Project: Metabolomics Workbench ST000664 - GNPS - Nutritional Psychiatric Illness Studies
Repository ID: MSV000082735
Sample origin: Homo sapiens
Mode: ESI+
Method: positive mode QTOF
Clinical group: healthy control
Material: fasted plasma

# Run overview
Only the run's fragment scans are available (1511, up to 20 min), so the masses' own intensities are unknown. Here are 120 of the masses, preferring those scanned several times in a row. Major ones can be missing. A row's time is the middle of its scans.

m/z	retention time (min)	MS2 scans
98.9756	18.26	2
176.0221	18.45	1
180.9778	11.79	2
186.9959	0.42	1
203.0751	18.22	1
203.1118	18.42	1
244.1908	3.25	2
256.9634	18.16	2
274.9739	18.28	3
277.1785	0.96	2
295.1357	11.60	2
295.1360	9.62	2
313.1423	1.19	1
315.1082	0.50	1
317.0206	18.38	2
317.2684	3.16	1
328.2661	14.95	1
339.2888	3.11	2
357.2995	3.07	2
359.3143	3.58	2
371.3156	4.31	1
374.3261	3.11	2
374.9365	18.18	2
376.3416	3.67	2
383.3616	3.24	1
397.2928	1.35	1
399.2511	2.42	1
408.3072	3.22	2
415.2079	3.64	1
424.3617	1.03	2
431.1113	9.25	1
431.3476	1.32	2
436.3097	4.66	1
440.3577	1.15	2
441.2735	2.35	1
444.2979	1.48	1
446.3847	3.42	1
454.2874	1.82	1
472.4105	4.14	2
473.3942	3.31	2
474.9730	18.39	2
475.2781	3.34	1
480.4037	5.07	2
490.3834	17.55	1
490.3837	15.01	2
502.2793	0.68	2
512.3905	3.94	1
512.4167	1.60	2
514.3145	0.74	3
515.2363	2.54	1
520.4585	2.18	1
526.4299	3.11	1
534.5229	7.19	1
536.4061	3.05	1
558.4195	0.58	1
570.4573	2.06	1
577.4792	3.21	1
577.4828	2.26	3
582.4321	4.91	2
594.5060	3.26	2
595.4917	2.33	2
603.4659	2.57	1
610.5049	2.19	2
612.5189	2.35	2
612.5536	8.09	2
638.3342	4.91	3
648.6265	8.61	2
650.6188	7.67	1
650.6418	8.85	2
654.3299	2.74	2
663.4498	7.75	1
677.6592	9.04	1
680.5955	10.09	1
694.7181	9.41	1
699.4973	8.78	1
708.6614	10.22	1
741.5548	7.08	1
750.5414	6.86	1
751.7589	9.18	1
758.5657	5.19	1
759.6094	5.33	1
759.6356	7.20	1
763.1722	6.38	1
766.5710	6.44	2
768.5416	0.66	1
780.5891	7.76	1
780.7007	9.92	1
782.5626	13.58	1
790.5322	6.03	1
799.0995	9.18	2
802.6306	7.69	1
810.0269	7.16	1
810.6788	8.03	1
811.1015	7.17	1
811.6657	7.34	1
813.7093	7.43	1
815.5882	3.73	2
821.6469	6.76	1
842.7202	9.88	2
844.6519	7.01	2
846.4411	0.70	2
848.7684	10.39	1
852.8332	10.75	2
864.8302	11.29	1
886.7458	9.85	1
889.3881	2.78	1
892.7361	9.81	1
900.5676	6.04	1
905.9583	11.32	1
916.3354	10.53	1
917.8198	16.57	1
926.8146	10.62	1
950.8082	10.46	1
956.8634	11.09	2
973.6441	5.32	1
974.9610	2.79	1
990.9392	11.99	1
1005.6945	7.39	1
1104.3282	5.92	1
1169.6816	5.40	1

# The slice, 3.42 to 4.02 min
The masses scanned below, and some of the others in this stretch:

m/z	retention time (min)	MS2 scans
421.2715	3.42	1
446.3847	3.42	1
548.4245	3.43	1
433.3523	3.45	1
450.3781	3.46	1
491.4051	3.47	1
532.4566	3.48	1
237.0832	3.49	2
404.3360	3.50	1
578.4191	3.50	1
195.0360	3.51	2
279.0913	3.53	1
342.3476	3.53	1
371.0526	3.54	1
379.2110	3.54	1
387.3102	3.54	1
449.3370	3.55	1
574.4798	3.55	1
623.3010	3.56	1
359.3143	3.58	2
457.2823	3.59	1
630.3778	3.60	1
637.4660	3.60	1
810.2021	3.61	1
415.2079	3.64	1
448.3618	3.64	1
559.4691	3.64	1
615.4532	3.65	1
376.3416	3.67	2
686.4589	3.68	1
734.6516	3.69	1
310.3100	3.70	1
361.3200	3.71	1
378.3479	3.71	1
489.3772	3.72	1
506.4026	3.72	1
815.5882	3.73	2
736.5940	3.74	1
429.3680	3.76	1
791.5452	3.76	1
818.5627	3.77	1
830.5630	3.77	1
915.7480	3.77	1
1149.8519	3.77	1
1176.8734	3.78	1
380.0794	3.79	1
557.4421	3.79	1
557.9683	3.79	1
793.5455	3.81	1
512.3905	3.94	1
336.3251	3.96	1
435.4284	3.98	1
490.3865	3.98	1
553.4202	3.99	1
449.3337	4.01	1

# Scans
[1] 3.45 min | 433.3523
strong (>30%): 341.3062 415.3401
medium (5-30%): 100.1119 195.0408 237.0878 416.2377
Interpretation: Best ion formula, uncertain: C24H49O6+. Another ion of the same compound would help confirm this. Estimated probability 0.79.
Peak assignments:
- 341.3062 C21H41O3+ (C3H8O3 lost)
- 415.3401 C24H47O5+ (H2O lost)

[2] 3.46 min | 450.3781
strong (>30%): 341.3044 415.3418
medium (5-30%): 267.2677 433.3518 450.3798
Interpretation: Tentatively 3-(2,3-Dihydroxypropoxy)-2-hydroxypropyl stearate, CCCCCCCCCCCCCCCCCC(=O)OCC(O)COCC(O)CO or a related isomer (C24H48O6, [M+NH4]+). Estimated probability 0.65. Likely class: Glycerolipids.
Peak assignments:
- 341.3044 C21H41O3+
- 415.3418 C24H47O5+ (H2O + NH3 lost)
- 433.3518 C24H49O6+ (NH3 lost)
- 450.3798 C24H52NO6+ (precursor)

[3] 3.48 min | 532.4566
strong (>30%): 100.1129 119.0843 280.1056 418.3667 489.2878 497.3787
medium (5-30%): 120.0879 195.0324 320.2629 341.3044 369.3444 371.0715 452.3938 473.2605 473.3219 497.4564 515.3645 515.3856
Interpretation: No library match. No formula scored well. Low-mass fragments fit 100.1129 C6H14N+.

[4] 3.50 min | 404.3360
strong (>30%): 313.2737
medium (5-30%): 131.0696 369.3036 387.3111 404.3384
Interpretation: Best ion formula, uncertain: C22H46NO5+.
Peak assignments:
- 131.0696 C6H11O3+
- 313.2737 C19H37O3+ (C3H9NO2 lost)
- 387.3111 C22H43O5+ (NH3 lost)
- 404.3384 C22H46NO5+ (precursor)

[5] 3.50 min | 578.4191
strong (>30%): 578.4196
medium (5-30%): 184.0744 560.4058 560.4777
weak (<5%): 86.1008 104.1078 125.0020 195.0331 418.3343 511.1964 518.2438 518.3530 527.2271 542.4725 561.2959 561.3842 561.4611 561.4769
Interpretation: lysophosphatidylcholine; LPC 22:1; C30H60NO7P; [M+H]+.
Peak assignments:
- 104.1078 C5H14NO+
- 184.0744 C5H15NO4P+
- 560.4058 C30H59NO6P+ (H2O lost)
- 578.4196 C30H61NO7P+ (precursor)

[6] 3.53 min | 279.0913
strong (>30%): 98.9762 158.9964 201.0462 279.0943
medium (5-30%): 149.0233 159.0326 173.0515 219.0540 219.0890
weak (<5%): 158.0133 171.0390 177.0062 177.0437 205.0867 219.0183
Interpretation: Reads as metal adduct ion. Estimated probability 0.56.

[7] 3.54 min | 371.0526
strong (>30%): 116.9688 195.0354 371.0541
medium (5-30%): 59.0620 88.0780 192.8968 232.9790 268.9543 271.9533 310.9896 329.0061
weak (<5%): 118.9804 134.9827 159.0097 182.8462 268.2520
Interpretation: Reads as metal adduct ion. Estimated probability 0.78.

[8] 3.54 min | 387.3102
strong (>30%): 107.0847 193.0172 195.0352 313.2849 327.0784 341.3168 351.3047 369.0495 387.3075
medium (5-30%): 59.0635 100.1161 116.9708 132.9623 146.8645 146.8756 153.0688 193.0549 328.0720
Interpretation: Best ion formula, uncertain: C22H43O5+. This scan alone may not settle the call.

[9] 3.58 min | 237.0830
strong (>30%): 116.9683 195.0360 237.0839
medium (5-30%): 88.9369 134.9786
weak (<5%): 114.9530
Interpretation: Reads as inorganic or metal-containing ion. Estimated probability 0.93.

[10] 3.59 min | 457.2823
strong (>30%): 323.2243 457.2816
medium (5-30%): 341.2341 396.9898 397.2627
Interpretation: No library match. Candidate ion formulas, none certain: C30H37N2O2+, score 0.12. Losses from the precursor: C2H4O2 to 397.2627.

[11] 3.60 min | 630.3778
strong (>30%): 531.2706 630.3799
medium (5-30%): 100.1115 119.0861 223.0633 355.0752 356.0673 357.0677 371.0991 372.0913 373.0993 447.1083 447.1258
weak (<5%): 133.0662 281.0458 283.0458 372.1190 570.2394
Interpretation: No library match. No formula scored well. Low-mass fragments fit 119.0861 C9H11+, 100.1115 C6H14N+.

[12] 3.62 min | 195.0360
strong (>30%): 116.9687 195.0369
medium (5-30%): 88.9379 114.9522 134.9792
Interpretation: Reads as inorganic or metal-containing ion. Estimated probability 0.80.

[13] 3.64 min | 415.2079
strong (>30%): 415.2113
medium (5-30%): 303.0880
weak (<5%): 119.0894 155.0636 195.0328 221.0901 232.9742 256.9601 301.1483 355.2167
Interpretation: Best ion formula, uncertain: C22H32NaO6+. This scan alone may not settle the call.

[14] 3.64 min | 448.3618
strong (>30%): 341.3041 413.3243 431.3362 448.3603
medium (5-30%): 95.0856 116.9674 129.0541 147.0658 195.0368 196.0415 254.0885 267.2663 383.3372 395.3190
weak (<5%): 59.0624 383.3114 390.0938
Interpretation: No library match. No formula scored well. Losses from the precursor: NH3 to 431.3362. Low-mass fragments fit 95.0856 C7H11+.

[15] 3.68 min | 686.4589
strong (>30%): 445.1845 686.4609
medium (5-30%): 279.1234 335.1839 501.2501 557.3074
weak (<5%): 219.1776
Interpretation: Likely formula C40H60O8 ([M+NH4]+, ion C40H64NO8+). Estimated probability 0.77.
Peak assignments:
- 279.1234 C15H19O5+
- 335.1839 C19H27O5+
- 445.1845 C24H29O8+
- 501.2501 C28H37O8+ (C12H27N lost)
- 686.4609 C40H64NO8+ (precursor)
Chance of each structure for C40H60O8 [M+NH4]+:
- CC(C)(C)c1cc(CCC(=O)OCC2(COC(=O)CCc3cc(C(C)(C)C)c(O)c(C(C)(C)C)c3)COCOC2)cc(C(C)(C)C)c1O (in silico) (17%)
- not listed (83%)

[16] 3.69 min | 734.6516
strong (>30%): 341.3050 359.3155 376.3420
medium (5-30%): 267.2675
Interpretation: Tentatively the lipid MG 18:0 (C21H42O4, [2M+NH4]+). Another ion of the same compound would help confirm this. Estimated probability 0.54.
Peak assignments:
- 267.2675 C18H35O+
- 341.3050 C21H41O3+
- 359.3155 C21H43O4+
- 376.3420 C21H46NO4+

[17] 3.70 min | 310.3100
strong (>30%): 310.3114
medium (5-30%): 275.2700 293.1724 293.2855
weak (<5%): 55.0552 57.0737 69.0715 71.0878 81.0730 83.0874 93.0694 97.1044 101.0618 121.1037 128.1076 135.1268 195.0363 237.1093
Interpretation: Probably FA 20:1 amide, C20H39NO, as [M+H]+.

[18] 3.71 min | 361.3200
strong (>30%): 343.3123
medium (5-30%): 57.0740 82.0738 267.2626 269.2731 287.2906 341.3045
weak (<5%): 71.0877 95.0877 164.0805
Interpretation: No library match. Candidate ion formulas, none certain: C23H41N2O+, score 0.91. The first would be C23H40N2O as [M+H]+. Losses from the precursor: H2O to 343.3123.

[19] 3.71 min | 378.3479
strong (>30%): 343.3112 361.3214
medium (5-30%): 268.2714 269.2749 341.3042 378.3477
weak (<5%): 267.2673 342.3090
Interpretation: Best ion formula, uncertain: C21H46NO4+. The selected precursor is its M+2 isotope peak.

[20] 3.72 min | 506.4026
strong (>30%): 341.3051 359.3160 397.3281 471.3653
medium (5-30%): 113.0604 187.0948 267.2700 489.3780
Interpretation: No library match. No formula scored well. Losses from the precursor: NH3 to 489.3780. Low-mass fragments fit 113.0604 C6H9O2+.

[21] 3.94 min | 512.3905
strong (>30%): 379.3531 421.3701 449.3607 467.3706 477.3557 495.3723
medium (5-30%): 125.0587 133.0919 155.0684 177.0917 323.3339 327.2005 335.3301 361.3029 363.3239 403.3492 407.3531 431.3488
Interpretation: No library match. No formula scored well. Losses from the precursor: H2O + NH3 to 477.3557, CH3NO to 467.3706.

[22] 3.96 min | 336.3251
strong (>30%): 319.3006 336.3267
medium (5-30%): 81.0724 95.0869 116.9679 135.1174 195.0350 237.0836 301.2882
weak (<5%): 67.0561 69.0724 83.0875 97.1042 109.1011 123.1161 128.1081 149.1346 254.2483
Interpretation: Composition C22H42NO+; not identified further. This scan alone may not settle the call. Estimated probability 0.96.
Peak assignments:
- 109.1011 C8H13+
- 123.1161 C9H15+
- 128.1081 C7H14NO+
- 135.1174 C10H15+
- 254.2483 C16H32NO+ (C6H10 lost)
- 301.2882 C22H37+ (H2O + NH3 lost)
- 319.3006 C22H39O+ (NH3 lost)
- 336.3267 C22H42NO+ (precursor)

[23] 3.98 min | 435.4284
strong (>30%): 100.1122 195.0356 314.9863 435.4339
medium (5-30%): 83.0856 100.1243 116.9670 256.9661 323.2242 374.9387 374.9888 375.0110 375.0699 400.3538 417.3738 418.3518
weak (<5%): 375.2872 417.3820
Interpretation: Best ion formula, uncertain: C28H55N2O+. This scan alone may not settle the call.

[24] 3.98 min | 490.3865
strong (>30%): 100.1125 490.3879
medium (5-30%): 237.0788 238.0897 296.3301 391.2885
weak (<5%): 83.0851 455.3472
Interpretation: Likely formula C30H51NO4 ([M+H]+, ion C30H52NO4+). Estimated probability 0.84.
Peak assignments:
- 83.0851 C6H11+
- 100.1125 C6H14N+
- 296.3301 C20H42N+ (C10H10O4 lost)
- 490.3879 C30H52NO4+ (precursor)

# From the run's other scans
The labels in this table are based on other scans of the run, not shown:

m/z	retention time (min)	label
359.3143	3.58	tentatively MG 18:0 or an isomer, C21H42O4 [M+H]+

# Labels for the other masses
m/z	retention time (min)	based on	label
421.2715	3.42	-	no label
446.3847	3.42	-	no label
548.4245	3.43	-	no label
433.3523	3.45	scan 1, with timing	probably [M+H]+ of the molecule that gives 450.3781 (C24H48O6), usually a lab contaminant
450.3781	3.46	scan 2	tentatively 3-(2,3-Dihydroxypropoxy)-2-hydroxypropyl stearate or an isomer, C24H48O6 [M+NH4]+, usually a lab contaminant
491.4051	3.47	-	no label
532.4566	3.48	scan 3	no label
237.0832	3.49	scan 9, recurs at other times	probably an inorganic or metal-containing ion (perhaps background, or a peak's tail)
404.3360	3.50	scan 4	tentatively C22H46NO5+
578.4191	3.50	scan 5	LPC 22:1, C30H60NO7P [M+H]+
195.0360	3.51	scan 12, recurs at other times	probably an inorganic or metal-containing ion (perhaps background, or a peak's tail)
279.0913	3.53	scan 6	probably a metal adduct ion
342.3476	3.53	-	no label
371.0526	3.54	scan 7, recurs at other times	probably a metal adduct ion (perhaps background, or a peak's tail)
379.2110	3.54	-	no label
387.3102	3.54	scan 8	tentatively C22H43O5+
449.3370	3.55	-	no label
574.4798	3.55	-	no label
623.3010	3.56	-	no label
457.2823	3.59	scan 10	no label
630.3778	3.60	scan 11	no label
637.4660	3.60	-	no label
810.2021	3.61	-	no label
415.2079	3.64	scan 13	tentatively C22H32NaO6+
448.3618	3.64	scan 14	no label
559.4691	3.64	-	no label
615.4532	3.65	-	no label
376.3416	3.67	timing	probably [M+NH4]+ of the molecule that gives 734.6516 (tentatively MG 18:0)
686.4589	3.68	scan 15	probably C40H60O8 [M+NH4]+
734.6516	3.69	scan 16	tentatively MG 18:0, C21H42O4 [2M+NH4]+
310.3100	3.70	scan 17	likely FA 20:1 amide, C20H39NO [M+H]+
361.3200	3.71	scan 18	no label
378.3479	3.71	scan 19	perhaps an isotope peak of C21H46NO4+
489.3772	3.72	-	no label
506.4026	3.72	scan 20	no label
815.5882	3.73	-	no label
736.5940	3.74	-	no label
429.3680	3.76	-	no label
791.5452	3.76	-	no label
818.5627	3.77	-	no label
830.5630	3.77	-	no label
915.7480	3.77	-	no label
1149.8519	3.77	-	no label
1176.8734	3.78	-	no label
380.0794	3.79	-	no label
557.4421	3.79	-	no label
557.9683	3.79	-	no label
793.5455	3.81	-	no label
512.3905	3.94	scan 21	no label
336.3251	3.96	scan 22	probably C22H42NO+
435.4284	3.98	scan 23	tentatively C28H55N2O+
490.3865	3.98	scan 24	probably C30H51NO4 [M+H]+
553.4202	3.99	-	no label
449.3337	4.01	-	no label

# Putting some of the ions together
- At 3.46 min, 2 masses probably come from one molecule, tentatively 3-(2,3-Dihydroxypropoxy)-2-hydroxypropyl stearate or an isomer (C24H48O6), usually a lab contaminant: 450.3781 [M+NH4]+ and 433.3523 [M+H]+.
- At 3.69 min, 2 masses probably come from one molecule, tentatively MG 18:0 (C21H42O4): 734.6516 [2M+NH4]+ and 376.3416 [M+NH4]+.